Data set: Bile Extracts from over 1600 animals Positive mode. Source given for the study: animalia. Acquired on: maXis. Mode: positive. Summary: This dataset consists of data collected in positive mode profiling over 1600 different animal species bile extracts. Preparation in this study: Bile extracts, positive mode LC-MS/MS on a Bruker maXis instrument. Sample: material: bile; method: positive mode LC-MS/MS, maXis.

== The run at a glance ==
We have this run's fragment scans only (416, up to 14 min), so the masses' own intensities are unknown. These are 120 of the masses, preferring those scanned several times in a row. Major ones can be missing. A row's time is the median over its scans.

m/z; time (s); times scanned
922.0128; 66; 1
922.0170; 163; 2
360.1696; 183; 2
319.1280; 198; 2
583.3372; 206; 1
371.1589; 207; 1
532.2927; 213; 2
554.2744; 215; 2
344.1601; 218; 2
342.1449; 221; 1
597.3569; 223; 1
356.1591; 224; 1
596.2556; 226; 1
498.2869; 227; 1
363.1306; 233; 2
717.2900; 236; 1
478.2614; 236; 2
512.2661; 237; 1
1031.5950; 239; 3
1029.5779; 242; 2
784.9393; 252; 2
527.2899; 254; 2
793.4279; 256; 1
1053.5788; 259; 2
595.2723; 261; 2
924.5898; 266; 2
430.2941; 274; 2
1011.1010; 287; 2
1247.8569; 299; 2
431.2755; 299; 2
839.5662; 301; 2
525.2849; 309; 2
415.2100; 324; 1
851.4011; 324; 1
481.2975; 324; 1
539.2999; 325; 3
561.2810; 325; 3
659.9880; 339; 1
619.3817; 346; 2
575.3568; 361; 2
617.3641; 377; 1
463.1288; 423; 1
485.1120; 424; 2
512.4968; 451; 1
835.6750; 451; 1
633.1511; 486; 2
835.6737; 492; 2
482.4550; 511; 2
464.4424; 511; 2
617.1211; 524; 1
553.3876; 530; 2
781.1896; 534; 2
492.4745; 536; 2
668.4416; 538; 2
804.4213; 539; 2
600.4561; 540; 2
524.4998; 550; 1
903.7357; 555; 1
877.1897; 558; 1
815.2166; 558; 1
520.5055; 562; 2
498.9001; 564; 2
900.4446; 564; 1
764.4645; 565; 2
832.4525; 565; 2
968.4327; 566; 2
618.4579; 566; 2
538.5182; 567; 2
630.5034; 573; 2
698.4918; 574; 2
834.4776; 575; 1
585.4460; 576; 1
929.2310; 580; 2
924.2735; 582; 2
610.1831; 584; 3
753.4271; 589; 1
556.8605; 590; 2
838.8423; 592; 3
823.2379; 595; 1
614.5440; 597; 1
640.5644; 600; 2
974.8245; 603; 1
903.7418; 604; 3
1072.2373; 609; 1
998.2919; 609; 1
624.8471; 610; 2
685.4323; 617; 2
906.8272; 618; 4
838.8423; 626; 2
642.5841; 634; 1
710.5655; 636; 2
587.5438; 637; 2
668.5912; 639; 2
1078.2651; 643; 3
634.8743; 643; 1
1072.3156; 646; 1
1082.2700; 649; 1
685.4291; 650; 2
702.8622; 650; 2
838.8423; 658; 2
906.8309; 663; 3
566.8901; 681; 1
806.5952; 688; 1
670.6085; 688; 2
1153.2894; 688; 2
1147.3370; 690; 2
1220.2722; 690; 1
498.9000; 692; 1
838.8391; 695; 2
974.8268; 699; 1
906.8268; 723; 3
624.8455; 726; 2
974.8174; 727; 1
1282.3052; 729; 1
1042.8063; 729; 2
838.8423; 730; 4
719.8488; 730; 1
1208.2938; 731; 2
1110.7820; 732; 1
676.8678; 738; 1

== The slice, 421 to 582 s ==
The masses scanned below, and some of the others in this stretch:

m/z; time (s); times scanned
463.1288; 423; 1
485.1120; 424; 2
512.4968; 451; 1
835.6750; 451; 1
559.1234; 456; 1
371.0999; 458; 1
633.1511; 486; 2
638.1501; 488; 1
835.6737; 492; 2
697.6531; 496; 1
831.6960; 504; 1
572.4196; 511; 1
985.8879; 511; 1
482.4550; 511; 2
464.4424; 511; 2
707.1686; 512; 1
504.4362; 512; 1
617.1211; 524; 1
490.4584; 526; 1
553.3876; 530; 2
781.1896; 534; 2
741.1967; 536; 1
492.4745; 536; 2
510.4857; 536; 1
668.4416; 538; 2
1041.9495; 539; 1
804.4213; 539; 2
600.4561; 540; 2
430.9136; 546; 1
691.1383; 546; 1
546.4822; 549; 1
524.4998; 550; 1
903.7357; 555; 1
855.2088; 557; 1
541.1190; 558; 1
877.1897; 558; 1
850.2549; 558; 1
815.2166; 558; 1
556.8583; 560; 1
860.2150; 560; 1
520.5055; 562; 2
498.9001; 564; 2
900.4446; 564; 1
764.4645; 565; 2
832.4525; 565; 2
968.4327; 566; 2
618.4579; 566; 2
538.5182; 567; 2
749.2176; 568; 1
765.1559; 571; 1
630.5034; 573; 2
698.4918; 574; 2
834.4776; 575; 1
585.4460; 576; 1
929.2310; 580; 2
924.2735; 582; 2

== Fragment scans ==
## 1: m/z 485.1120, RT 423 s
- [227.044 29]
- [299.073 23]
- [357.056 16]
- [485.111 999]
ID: Ion formula C23H21F3N2NaO3S+; adduct and structure open. This ion alone may not settle the call.

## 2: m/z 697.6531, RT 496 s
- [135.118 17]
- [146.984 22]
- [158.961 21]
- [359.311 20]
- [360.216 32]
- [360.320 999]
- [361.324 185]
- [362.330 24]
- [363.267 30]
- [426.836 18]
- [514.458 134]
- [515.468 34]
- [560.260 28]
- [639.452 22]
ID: Ion formula C44H86N2NaO2+; adduct and structure open. This ion alone may not settle the call.
Fragment ions: 360.320 C22H43NNaO+; 514.458 C32H61NNaO2+

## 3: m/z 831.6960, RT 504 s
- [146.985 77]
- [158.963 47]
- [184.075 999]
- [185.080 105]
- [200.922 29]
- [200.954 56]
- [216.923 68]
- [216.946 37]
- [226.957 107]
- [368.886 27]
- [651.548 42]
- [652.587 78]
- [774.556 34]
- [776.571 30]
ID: Ion C47H96N2O7P+, likely [M+H]+ of C47H95N2O7P; structure open.
Fragment ions: 146.985 C4H4O4P+; 651.548 C35H76N2O6P+

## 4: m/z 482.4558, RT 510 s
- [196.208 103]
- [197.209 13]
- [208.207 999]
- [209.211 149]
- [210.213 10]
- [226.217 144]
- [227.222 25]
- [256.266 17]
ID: Likely the lipid Cer 30:1;O2 (C30H59NO3, [M+H]+).
Fragment ions: 208.207 C14H26N+; 226.217 C14H28NO+

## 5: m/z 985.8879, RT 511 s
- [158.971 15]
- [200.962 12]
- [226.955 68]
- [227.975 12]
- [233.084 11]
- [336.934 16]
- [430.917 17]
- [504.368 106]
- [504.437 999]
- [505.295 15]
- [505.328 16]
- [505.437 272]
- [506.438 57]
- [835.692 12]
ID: Elutes with scan 4, and the two masses fit one molecule, C30H59NO3, as [M+H]+ there and [2M+Na]+ here. A weak lead: Cer 30:1;O2, C30H59NO3, [2M+Na]+. This ion alone may not settle the call.

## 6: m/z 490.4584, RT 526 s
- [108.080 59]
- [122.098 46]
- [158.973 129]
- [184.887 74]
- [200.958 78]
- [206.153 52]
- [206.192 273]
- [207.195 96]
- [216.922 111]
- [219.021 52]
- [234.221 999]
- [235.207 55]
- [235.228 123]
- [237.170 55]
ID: Ion formula probably C32H60NO2+. This scan alone may not settle the call.
Fragment ions: 108.080 C7H10N+; 122.098 C8H12N+; 206.153 C13H20NO+; 234.221 C16H28N+; 235.207 C16H27O+

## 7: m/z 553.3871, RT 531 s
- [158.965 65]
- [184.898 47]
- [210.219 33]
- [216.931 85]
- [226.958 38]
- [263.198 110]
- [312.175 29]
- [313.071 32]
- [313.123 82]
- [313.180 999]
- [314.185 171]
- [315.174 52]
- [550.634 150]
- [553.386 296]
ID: Ion formula probably C30H58NaO5S+.
Chance of each structure for C30H58O5S [M+Na]+: Didodecyl 3,3'-sulphinylbispropionate, CCCCCCCCCCCCOC(=O)CC[S+]([O-])CCC(=O)OCCCCCCCCCCCC (37%); none of these (63%)

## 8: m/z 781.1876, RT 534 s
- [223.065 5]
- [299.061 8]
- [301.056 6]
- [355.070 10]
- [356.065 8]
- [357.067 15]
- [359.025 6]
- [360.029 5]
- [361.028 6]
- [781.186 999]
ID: Reads as siloxane background ion.

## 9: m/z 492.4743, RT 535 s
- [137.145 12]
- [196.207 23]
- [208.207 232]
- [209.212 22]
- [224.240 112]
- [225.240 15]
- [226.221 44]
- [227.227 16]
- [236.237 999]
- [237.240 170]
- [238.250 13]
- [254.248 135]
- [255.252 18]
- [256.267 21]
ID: A weak lead: Cer 32:1;O2, C32H63NO3, [M+H-H2O]+.
Fragment ions: 208.207 C14H26N+; 236.237 C16H30N+; 254.248 C16H32NO+

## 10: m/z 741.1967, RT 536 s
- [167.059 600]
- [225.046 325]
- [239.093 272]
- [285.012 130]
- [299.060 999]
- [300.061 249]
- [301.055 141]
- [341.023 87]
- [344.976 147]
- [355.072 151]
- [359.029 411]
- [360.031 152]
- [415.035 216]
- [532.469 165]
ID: Reads as siloxane background ion.

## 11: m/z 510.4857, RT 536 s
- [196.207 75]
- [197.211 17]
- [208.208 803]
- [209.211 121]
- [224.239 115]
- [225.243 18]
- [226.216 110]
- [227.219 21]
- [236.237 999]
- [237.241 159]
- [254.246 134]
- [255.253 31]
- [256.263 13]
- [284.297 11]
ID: Appears at about the same time as scan 9, and the two masses fit one molecule, C32H63NO3, as [M+H-H2O]+ there and [M+H]+ here. A weak lead: Cer 32:1;O2, C32H63NO3, [M+H]+.
Fragment ions: 196.207 C13H26N+; 224.239 C15H30N+; 226.216 C14H28NO+; 236.237 C16H30N+; 254.246 C16H32NO+

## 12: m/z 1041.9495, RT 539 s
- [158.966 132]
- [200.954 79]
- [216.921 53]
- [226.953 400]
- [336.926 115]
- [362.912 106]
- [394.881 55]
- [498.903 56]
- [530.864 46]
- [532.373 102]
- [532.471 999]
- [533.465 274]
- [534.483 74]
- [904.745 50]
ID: Appears at about the same time as scan 9, and together they fit one molecule, C32H63NO3, as [M+H-H2O]+ there and [2M+Na]+ here. That would make the ion C64H126N2NaO6+.

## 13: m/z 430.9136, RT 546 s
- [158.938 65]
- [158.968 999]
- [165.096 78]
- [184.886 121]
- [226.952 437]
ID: Reads as salt cluster ion. This scan alone may not settle the call.

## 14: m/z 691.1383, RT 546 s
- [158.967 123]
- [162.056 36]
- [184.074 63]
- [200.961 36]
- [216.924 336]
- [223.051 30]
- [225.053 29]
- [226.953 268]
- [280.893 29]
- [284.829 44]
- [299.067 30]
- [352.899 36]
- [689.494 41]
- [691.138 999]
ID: Reads as inorganic or metal-containing ion. This scan alone may not settle the call.

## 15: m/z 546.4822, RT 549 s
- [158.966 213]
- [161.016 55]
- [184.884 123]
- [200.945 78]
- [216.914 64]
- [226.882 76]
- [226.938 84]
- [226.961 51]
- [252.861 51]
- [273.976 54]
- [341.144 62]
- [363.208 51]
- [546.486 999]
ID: Ion formula probably C33H65NNaO3+. This scan alone may not settle the call.

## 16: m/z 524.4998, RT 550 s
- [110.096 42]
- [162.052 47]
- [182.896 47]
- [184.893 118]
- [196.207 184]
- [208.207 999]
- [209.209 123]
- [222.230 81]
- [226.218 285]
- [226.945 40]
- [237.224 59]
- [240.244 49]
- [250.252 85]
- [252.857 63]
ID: Likely the lipid Cer 33:1;O2 (C33H65NO3, [M+H]+).
Fragment ions: 110.096 C7H12N+; 196.207 C13H26N+; 208.207 C14H26N+; 226.218 C14H28NO+; 250.252 C17H32N+

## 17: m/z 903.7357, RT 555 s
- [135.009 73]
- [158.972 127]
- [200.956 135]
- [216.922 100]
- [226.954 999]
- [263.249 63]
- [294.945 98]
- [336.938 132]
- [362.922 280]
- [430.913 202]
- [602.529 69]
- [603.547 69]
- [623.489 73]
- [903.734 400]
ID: Ion formula probably C57H100NaO6+. This ion alone may not settle the call. Some main peaks are unassigned, so the spectrum may be mixed.

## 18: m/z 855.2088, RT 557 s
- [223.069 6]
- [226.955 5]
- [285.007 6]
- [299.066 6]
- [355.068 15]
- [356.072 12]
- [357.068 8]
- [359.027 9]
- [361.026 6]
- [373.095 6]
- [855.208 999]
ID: Reads as siloxane background ion.

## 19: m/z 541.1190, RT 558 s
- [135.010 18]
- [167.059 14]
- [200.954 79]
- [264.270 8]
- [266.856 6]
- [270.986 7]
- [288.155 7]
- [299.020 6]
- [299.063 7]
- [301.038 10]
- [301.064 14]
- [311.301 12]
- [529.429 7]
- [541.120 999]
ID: Reads as siloxane background ion. This scan alone may not settle the call.

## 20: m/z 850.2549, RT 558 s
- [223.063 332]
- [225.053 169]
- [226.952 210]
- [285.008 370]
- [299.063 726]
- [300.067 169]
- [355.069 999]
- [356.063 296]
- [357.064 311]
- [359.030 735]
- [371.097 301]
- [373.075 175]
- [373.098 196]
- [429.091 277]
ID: Reads as siloxane background ion. This scan alone may not settle the call.

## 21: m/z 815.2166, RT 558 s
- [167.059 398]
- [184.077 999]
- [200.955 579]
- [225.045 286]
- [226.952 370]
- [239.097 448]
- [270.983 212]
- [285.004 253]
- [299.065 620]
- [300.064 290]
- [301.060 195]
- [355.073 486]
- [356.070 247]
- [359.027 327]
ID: Reads as siloxane background ion. This scan alone may not settle the call.

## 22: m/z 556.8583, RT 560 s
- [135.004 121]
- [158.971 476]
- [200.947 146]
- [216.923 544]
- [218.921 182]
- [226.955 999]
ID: Reads as inorganic or metal-containing ion. This scan alone may not settle the call.

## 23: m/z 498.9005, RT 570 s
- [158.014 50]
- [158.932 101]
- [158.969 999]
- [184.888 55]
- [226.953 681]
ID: Reads as salt cluster ion. This scan alone may not settle the call.

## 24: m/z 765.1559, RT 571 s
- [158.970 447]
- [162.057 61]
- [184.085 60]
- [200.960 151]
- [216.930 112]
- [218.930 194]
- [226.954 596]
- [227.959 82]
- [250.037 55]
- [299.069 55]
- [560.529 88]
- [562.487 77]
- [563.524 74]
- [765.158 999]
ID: Reads as siloxane background ion. This scan alone may not settle the call.

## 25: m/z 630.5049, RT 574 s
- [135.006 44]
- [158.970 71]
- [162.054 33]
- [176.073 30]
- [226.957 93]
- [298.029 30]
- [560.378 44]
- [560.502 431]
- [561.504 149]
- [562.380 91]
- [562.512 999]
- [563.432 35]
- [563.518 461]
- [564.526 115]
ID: Reads as inorganic or metal-containing ion.

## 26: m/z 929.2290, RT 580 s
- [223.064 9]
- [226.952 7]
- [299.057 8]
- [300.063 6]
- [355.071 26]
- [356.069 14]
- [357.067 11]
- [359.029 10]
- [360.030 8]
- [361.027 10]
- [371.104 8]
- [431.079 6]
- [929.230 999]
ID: Reads as siloxane background ion.

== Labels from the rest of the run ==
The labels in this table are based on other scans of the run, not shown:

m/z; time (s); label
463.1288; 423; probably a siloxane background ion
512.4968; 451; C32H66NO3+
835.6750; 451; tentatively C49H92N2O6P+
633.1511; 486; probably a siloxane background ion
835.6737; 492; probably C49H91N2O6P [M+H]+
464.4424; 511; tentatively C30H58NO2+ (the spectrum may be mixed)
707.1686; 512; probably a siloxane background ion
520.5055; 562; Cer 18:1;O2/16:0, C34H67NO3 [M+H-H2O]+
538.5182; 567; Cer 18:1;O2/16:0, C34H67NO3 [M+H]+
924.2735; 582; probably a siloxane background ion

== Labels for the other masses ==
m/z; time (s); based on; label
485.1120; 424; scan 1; probably C23H21F3N2NaO3S+
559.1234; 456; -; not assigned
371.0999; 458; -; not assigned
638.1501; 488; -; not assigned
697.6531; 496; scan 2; probably C44H86N2NaO2+
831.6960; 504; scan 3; probably C47H95N2O7P [M+H]+
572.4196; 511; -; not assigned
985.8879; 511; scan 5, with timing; probably [2M+Na]+ of the molecule that gives 482.4550 (likely Cer 30:1;O2)
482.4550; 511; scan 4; likely Cer 30:1;O2, C30H59NO3 [M+H]+
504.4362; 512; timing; probably [M+Na]+ of the molecule that gives 482.4550 (likely Cer 30:1;O2)
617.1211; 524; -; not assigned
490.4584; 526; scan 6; tentatively C32H60NO2+
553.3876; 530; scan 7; tentatively C30H58NaO5S+
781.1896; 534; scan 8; probably a siloxane background ion
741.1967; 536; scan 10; probably a siloxane background ion
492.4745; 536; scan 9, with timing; probably [M+H-H2O]+ of the molecule that gives 510.4857 (tentatively Cer 32:1;O2)
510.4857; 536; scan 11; tentatively Cer 32:1;O2, C32H63NO3 [M+H]+
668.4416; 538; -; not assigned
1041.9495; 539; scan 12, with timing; probably [2M+Na]+ of the molecule that gives 510.4857 (tentatively Cer 32:1;O2)
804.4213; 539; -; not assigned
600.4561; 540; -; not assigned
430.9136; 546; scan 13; probably a salt cluster ion
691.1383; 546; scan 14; probably an inorganic or metal-containing ion
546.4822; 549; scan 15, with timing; probably [M+Na]+ of the molecule that gives 524.4998 (likely Cer 33:1;O2)
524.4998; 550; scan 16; likely Cer 33:1;O2, C33H65NO3 [M+H]+
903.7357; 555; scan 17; tentatively C57H100NaO6+ (the spectrum may be mixed)
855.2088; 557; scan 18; probably a siloxane background ion
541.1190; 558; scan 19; probably a siloxane background ion
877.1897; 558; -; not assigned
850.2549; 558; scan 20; probably a siloxane background ion
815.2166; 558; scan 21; probably a siloxane background ion
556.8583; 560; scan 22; probably an inorganic or metal-containing ion
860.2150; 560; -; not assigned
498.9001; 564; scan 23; probably a salt cluster ion
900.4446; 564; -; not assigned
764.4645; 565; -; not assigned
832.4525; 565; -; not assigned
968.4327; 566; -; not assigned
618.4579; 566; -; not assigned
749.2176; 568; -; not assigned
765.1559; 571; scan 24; probably a siloxane background ion
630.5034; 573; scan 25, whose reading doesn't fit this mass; not assigned
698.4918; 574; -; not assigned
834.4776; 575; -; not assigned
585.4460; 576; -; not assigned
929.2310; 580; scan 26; probably a siloxane background ion

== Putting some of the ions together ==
- At 511 s, 3 masses probably come from one molecule, likely Cer 30:1;O2 (C30H59NO3): 482.4550 [M+H]+, 504.4362 [M+Na]+ and 985.8879 [2M+Na]+.
- At 536 s, 3 masses probably come from one molecule, tentatively Cer 32:1;O2 (C32H63NO3): 510.4857 [M+H]+, 492.4745 [M+H-H2O]+ and 1041.9495 [2M+Na]+.
- At 550 s, 2 masses probably come from one molecule, likely Cer 33:1;O2 (C33H65NO3): 524.4998 [M+H]+ and 546.4822 [M+Na]+.